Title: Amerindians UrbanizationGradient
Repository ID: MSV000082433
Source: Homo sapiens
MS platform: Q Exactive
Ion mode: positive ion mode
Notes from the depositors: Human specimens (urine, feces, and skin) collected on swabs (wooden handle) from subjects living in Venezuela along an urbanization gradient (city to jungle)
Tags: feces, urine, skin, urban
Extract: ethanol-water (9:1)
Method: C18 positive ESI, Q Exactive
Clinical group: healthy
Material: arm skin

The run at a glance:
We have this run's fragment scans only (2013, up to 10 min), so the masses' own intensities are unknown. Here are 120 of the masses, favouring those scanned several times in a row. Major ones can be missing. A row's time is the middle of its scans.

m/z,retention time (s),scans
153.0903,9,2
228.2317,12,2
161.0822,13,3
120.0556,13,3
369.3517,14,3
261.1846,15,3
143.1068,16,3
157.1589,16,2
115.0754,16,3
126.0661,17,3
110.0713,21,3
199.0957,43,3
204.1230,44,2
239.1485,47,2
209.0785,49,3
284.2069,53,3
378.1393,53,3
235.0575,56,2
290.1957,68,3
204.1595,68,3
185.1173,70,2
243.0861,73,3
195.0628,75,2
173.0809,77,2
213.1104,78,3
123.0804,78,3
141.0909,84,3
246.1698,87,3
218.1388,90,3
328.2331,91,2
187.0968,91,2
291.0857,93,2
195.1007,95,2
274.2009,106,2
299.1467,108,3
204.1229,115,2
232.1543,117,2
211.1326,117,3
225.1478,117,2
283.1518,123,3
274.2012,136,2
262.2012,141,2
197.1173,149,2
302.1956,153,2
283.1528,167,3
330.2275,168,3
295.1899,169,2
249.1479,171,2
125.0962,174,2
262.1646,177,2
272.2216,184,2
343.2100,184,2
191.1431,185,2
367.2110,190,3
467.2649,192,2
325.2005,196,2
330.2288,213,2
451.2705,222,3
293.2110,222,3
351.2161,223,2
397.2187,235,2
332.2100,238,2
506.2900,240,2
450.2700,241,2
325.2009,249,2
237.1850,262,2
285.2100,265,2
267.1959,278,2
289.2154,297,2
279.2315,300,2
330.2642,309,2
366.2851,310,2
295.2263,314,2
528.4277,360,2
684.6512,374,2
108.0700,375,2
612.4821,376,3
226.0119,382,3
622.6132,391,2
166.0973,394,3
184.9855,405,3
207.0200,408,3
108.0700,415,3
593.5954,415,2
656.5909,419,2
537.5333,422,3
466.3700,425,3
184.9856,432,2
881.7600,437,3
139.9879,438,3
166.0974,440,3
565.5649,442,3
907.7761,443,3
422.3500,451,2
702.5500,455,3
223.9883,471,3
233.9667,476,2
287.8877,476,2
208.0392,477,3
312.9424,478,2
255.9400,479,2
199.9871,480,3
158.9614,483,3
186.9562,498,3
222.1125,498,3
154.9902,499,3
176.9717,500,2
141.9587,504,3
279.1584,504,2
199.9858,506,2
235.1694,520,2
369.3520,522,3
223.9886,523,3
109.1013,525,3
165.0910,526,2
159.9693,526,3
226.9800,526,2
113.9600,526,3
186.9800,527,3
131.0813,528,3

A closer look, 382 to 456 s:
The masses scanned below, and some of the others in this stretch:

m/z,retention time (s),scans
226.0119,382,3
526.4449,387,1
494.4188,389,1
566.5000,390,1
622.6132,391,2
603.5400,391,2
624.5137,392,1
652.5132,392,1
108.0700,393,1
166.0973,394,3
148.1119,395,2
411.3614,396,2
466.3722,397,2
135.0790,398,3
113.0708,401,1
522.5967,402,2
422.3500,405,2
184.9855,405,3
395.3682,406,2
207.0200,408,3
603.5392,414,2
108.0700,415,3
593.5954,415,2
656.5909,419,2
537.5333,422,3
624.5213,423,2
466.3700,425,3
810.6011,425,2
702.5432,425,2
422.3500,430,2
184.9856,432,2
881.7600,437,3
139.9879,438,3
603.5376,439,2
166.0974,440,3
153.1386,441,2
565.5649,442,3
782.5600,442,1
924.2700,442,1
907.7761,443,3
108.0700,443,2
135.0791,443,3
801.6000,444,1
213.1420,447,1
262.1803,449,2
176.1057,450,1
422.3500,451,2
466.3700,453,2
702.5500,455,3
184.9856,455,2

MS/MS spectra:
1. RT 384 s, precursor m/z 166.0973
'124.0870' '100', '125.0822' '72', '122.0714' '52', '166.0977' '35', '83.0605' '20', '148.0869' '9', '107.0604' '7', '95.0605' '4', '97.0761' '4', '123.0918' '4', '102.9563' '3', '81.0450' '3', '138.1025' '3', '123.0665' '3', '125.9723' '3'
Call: Likely formula C8H11N3O ([M+H]+, ion C8H12N3O+). (p = 0.88).
Peak formulas, by exact mass:
83.0605 C4H7N2+ (C4H5NO lost)
95.0605 C5H7N2+ (C3H5NO lost)
107.0604 C6H7N2+ (C2H5NO lost)
122.0714 C6H8N3+ (C2H4O lost)
124.0870 C6H10N3+ (C2H2O lost)
148.0869 C8H10N3+ (H2O lost)
166.0977 C8H12N3O+ (precursor)
Chance of each structure for C8H11N3O [M+H]+:
N-[(2-methylpyrimidin-4-yl)methyl]acetamide, CC(=O)NCc1ccnc(C)n1 5%
CC(=O)Cc1cnc(C)nc1N (in silico) 5%
Cc1ncc(CCC=O)c(N)n1 (in silico) 3%
not listed 87%

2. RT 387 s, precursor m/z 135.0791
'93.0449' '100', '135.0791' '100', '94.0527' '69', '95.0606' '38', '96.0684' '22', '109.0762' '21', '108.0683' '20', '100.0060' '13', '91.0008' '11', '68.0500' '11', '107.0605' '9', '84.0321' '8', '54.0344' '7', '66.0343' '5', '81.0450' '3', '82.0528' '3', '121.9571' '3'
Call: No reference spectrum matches. No confident formula. Neutral losses: HCN to 108.0683. By mass alone: 107.0605 C6H7N2+, 95.0606 C5H7N2+, 93.0449 C5H5N2+, 68.0500 C4H6N+, 66.0343 C4H4N+.

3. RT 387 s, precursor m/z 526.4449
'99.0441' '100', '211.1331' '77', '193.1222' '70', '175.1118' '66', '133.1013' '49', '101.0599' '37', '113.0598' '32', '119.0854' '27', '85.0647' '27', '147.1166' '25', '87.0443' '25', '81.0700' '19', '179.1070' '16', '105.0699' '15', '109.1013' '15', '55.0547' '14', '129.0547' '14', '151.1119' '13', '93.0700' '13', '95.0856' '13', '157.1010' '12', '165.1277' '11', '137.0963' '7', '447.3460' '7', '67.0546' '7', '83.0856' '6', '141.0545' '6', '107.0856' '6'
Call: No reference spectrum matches. Tentative formulas, best first: C31H60NO5+, score 0.67. If C31H60NO5+: fragments: 211.1331 C12H19O3+, 193.1222 C12H17O2+, 179.1070 C11H15O2+, 175.1118 C12H15O+, 165.1277 C11H17O+, 157.1010 C12H13+, 151.1119 C10H15O+, 147.1166 C11H15+, 141.0545 C7H9O3+, 137.0963 C9H13O+, 129.0547 C6H9O3+, 119.0854 C9H11+, 113.0598 C6H9O2+, 109.1013 C8H13+, 107.0856 C8H11+, 105.0699 C8H9+, 101.0599 C5H9O2+, 99.0441 C5H7O2+, 95.0856 C7H11+, 93.0700 C7H9+, 87.0443 C4H7O2+, 85.0647 C5H9O+, 83.0856 C6H11+, 81.0700 C6H9+, 67.0546 C5H7+, 55.0547 C4H7+.

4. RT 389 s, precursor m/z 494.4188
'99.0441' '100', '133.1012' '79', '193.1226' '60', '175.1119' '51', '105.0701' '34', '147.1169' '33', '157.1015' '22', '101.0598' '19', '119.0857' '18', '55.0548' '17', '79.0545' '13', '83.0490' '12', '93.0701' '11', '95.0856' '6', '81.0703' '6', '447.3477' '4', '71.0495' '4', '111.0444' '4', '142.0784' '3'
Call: Likely formula C30H52O4 ([M+NH4]+, ion C30H56NO4+). (p = 0.81).
Peak formulas, by exact mass:
55.0548 C4H7+
79.0545 C6H7+
81.0703 C6H9+
83.0490 C5H7O+
93.0701 C7H9+
95.0856 C7H11+
99.0441 C5H7O2+
101.0598 C5H9O2+
105.0701 C8H9+
119.0857 C9H11+
147.1169 C11H15+
157.1015 C12H13+
175.1119 C12H15O+
193.1226 C12H17O2+

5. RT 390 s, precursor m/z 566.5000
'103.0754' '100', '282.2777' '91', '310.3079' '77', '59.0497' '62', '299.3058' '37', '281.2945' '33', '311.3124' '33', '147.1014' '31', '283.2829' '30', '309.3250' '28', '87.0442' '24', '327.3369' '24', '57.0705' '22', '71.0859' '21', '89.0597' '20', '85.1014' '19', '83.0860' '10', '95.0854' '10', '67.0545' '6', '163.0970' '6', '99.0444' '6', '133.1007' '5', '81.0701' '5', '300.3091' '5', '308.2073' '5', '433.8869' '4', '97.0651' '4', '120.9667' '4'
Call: Best ion formula, uncertain: C31H68NO7+.

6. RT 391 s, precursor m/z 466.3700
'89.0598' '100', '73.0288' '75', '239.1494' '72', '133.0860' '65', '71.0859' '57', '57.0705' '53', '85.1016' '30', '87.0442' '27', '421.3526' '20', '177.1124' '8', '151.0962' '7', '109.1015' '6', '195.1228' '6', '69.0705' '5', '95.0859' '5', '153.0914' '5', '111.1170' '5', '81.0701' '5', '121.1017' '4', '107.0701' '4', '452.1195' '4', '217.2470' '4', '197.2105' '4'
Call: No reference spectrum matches. No confident formula. By mass alone: 109.1015 C8H13+, 95.0859 C7H11+, 89.0598 C4H9O2+, 87.0442 C4H7O2+, 85.1016 C6H13+, 73.0288 C3H5O2+, 71.0859 C5H11+, 69.0705 C5H9+, 57.0705 C4H9+.

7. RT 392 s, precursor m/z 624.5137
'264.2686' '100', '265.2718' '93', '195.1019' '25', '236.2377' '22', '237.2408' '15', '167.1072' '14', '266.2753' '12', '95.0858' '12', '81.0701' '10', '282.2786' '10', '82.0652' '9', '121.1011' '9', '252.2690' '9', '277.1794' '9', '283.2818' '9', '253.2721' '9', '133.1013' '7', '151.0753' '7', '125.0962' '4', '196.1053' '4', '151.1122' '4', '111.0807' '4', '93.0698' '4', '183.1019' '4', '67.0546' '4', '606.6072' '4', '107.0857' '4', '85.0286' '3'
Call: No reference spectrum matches. No confident formula. By mass alone: 95.0858 C7H11+, 82.0652 C5H8N+, 81.0701 C6H9+.

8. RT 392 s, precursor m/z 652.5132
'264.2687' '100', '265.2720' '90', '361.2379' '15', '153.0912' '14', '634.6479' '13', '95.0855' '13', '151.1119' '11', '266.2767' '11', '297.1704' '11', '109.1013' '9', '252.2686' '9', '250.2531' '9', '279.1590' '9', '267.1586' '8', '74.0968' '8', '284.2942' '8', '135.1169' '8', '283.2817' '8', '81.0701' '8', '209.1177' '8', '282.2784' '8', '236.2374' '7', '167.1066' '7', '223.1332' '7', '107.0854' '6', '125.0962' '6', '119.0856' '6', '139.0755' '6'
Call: Best ion formula, uncertain: C38H70NO7+. This scan alone may not settle the call. (p = 0.68).
Peak formulas, by exact mass:
81.0701 C6H9+
95.0855 C7H11+
107.0854 C8H11+
109.1013 C8H13+
119.0856 C9H11+
135.1169 C10H15+
139.0755 C8H11O2+
151.1119 C10H15O+
153.0912 C9H13O2+
167.1066 C10H15O2+
209.1177 C12H17O3+
223.1332 C13H19O3+
236.2374 C16H30N+
250.2531 C17H32N+
252.2686 C17H34N+
264.2687 C18H34N+
267.1586 C15H23O4+
279.1590 C16H23O4+
282.2784 C18H36NO+
284.2942 C18H38NO+
297.1704 C16H25O5+

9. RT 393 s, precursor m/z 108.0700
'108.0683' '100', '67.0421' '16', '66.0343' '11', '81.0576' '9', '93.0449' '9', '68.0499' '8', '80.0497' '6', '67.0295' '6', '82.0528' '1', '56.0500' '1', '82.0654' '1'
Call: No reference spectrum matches. No confident formula. By mass alone: 93.0449 C5H5N2+, 80.0497 C5H6N+, 68.0499 C4H6N+, 67.0295 C3H3N2+, 66.0343 C4H4N+.

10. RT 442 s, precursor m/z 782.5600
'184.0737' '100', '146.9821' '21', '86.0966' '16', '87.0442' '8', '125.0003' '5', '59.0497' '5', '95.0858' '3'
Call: Best ion formula, uncertain: C42H80NNaO8P+. What was isolated is the M+2 isotope of that ion. (p = 0.59)

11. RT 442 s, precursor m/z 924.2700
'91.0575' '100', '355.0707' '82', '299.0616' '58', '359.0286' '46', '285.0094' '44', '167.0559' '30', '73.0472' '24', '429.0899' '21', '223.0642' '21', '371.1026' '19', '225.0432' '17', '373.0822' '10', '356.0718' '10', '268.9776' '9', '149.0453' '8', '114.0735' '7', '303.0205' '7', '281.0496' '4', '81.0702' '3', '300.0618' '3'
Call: Likely siloxane background ion. (p = 0.95)

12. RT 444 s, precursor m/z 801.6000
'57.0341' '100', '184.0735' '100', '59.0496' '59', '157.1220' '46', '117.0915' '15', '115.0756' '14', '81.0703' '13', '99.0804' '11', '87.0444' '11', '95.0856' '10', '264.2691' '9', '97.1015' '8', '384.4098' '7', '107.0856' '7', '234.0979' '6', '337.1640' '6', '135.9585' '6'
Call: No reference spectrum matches. No confident formula. By mass alone: 117.0915 C6H13O2+, 115.0756 C6H11O2+, 107.0856 C8H11+, 97.1015 C7H13+, 95.0856 C7H11+, 87.0444 C4H7O2+, 81.0703 C6H9+, 59.0496 C3H7O+, 57.0341 C3H5O+.

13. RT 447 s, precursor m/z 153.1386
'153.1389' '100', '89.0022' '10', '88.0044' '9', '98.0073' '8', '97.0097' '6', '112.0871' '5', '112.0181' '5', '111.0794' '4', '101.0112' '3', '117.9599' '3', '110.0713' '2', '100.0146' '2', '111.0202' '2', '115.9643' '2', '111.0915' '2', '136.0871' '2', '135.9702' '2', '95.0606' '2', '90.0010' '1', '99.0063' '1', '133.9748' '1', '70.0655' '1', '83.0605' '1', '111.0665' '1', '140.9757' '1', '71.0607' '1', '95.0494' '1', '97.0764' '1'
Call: The ion is C9H17N2+. This scan alone may not settle the call.

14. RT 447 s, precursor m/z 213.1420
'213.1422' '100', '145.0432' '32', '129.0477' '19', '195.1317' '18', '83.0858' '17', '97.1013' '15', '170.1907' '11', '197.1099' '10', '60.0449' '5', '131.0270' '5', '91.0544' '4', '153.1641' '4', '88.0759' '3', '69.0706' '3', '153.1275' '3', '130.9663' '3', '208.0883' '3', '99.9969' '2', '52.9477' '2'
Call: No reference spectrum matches. No confident formula. Neutral losses: H2O to 195.1317. By mass alone: 153.1641 C11H21+, 97.1013 C7H13+, 83.0858 C6H11+, 69.0706 C5H9+.

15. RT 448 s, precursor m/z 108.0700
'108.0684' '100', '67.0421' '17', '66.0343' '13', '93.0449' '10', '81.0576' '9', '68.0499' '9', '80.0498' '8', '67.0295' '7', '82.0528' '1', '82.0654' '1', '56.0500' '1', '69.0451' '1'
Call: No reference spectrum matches. No confident formula. By mass alone: 93.0449 C5H5N2+, 80.0498 C5H6N+, 68.0499 C4H6N+, 67.0295 C3H3N2+, 66.0343 C4H4N+.

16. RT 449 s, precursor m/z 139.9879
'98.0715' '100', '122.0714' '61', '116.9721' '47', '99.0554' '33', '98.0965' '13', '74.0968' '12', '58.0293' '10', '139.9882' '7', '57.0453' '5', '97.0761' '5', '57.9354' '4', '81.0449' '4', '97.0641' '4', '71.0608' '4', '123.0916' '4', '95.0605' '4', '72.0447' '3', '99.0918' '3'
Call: Likely inorganic or metal-containing ion. This scan alone may not settle the call. (p = 0.78)

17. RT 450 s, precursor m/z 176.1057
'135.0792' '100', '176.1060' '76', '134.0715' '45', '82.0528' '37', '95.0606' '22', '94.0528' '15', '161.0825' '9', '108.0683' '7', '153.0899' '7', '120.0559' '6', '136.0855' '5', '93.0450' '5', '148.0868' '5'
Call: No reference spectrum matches. No confident formula.

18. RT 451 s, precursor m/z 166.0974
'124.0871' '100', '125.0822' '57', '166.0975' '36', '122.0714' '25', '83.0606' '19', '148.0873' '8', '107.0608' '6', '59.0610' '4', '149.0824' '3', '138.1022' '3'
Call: Likely formula C8H11N3O ([M+H]+, ion C8H12N3O+). (p = 0.87).
Peak formulas, by exact mass:
83.0606 C4H7N2+ (C4H5NO lost)
107.0608 C6H7N2+ (C2H5NO lost)
122.0714 C6H8N3+ (C2H4O lost)
124.0871 C6H10N3+ (C2H2O lost)
148.0873 C8H10N3+ (H2O lost)
166.0975 C8H12N3O+ (precursor)
Chance of each structure for C8H11N3O [M+H]+:
N-[(2-methylpyrimidin-4-yl)methyl]acetamide, CC(=O)NCc1ccnc(C)n1 5%
CC(=O)Cc1cnc(C)nc1N (in silico) 5%
Cc1ncc(CCC=O)c(N)n1 (in silico) 3%
not listed 87%

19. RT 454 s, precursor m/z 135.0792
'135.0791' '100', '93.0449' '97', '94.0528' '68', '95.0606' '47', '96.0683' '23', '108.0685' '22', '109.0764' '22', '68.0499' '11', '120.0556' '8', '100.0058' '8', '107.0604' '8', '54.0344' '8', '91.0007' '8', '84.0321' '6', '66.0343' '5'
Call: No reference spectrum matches. No confident formula. Neutral losses: HCN to 108.0685. By mass alone: 120.0556 C6H6N3+, 107.0604 C6H7N2+, 95.0606 C5H7N2+, 93.0449 C5H5N2+, 68.0499 C4H6N+, 66.0343 C4H4N+.

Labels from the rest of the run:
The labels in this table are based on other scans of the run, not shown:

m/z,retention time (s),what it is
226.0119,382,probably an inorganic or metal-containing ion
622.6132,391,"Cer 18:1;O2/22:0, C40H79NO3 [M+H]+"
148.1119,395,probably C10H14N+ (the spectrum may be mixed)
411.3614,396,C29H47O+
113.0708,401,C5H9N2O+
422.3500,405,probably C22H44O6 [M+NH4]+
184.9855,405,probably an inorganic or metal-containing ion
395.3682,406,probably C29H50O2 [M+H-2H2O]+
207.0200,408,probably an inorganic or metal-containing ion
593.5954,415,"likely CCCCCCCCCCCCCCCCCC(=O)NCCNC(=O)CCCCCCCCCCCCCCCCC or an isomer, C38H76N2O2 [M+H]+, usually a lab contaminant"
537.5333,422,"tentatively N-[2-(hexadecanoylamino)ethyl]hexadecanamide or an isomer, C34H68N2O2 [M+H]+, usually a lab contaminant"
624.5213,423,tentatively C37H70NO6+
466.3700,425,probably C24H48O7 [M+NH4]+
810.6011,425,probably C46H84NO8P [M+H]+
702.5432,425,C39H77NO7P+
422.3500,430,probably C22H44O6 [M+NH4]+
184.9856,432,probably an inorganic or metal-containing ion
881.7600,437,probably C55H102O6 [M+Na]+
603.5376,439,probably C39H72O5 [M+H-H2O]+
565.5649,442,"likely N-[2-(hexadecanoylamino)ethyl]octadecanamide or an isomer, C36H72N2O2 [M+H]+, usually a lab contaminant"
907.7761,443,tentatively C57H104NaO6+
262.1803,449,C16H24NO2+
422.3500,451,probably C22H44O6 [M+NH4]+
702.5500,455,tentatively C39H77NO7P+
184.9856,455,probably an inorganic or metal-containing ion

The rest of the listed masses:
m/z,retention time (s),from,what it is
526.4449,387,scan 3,unassigned
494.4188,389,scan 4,probably C30H52O4 [M+NH4]+
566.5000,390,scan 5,tentatively C31H68NO7+
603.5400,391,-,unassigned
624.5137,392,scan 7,unassigned
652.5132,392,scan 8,tentatively C38H70NO7+
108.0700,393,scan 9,unassigned
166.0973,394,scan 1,probably C8H11N3O [M+H]+
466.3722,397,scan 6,unassigned
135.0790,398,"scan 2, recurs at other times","unassigned (perhaps background, or a peak's tail)"
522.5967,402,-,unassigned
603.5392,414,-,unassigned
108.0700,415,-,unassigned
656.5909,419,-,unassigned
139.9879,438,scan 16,probably an inorganic or metal-containing ion
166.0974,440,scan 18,probably C8H11N3O [M+H]+
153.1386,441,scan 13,probably C9H17N2+
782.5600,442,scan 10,perhaps an isotope peak of C42H80NNaO8P+
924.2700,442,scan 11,probably a siloxane background ion
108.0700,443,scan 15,unassigned
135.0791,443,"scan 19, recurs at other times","unassigned (perhaps background, or a peak's tail)"
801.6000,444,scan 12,unassigned
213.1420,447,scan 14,unassigned
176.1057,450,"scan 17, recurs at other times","unassigned (perhaps background, or a peak's tail)"
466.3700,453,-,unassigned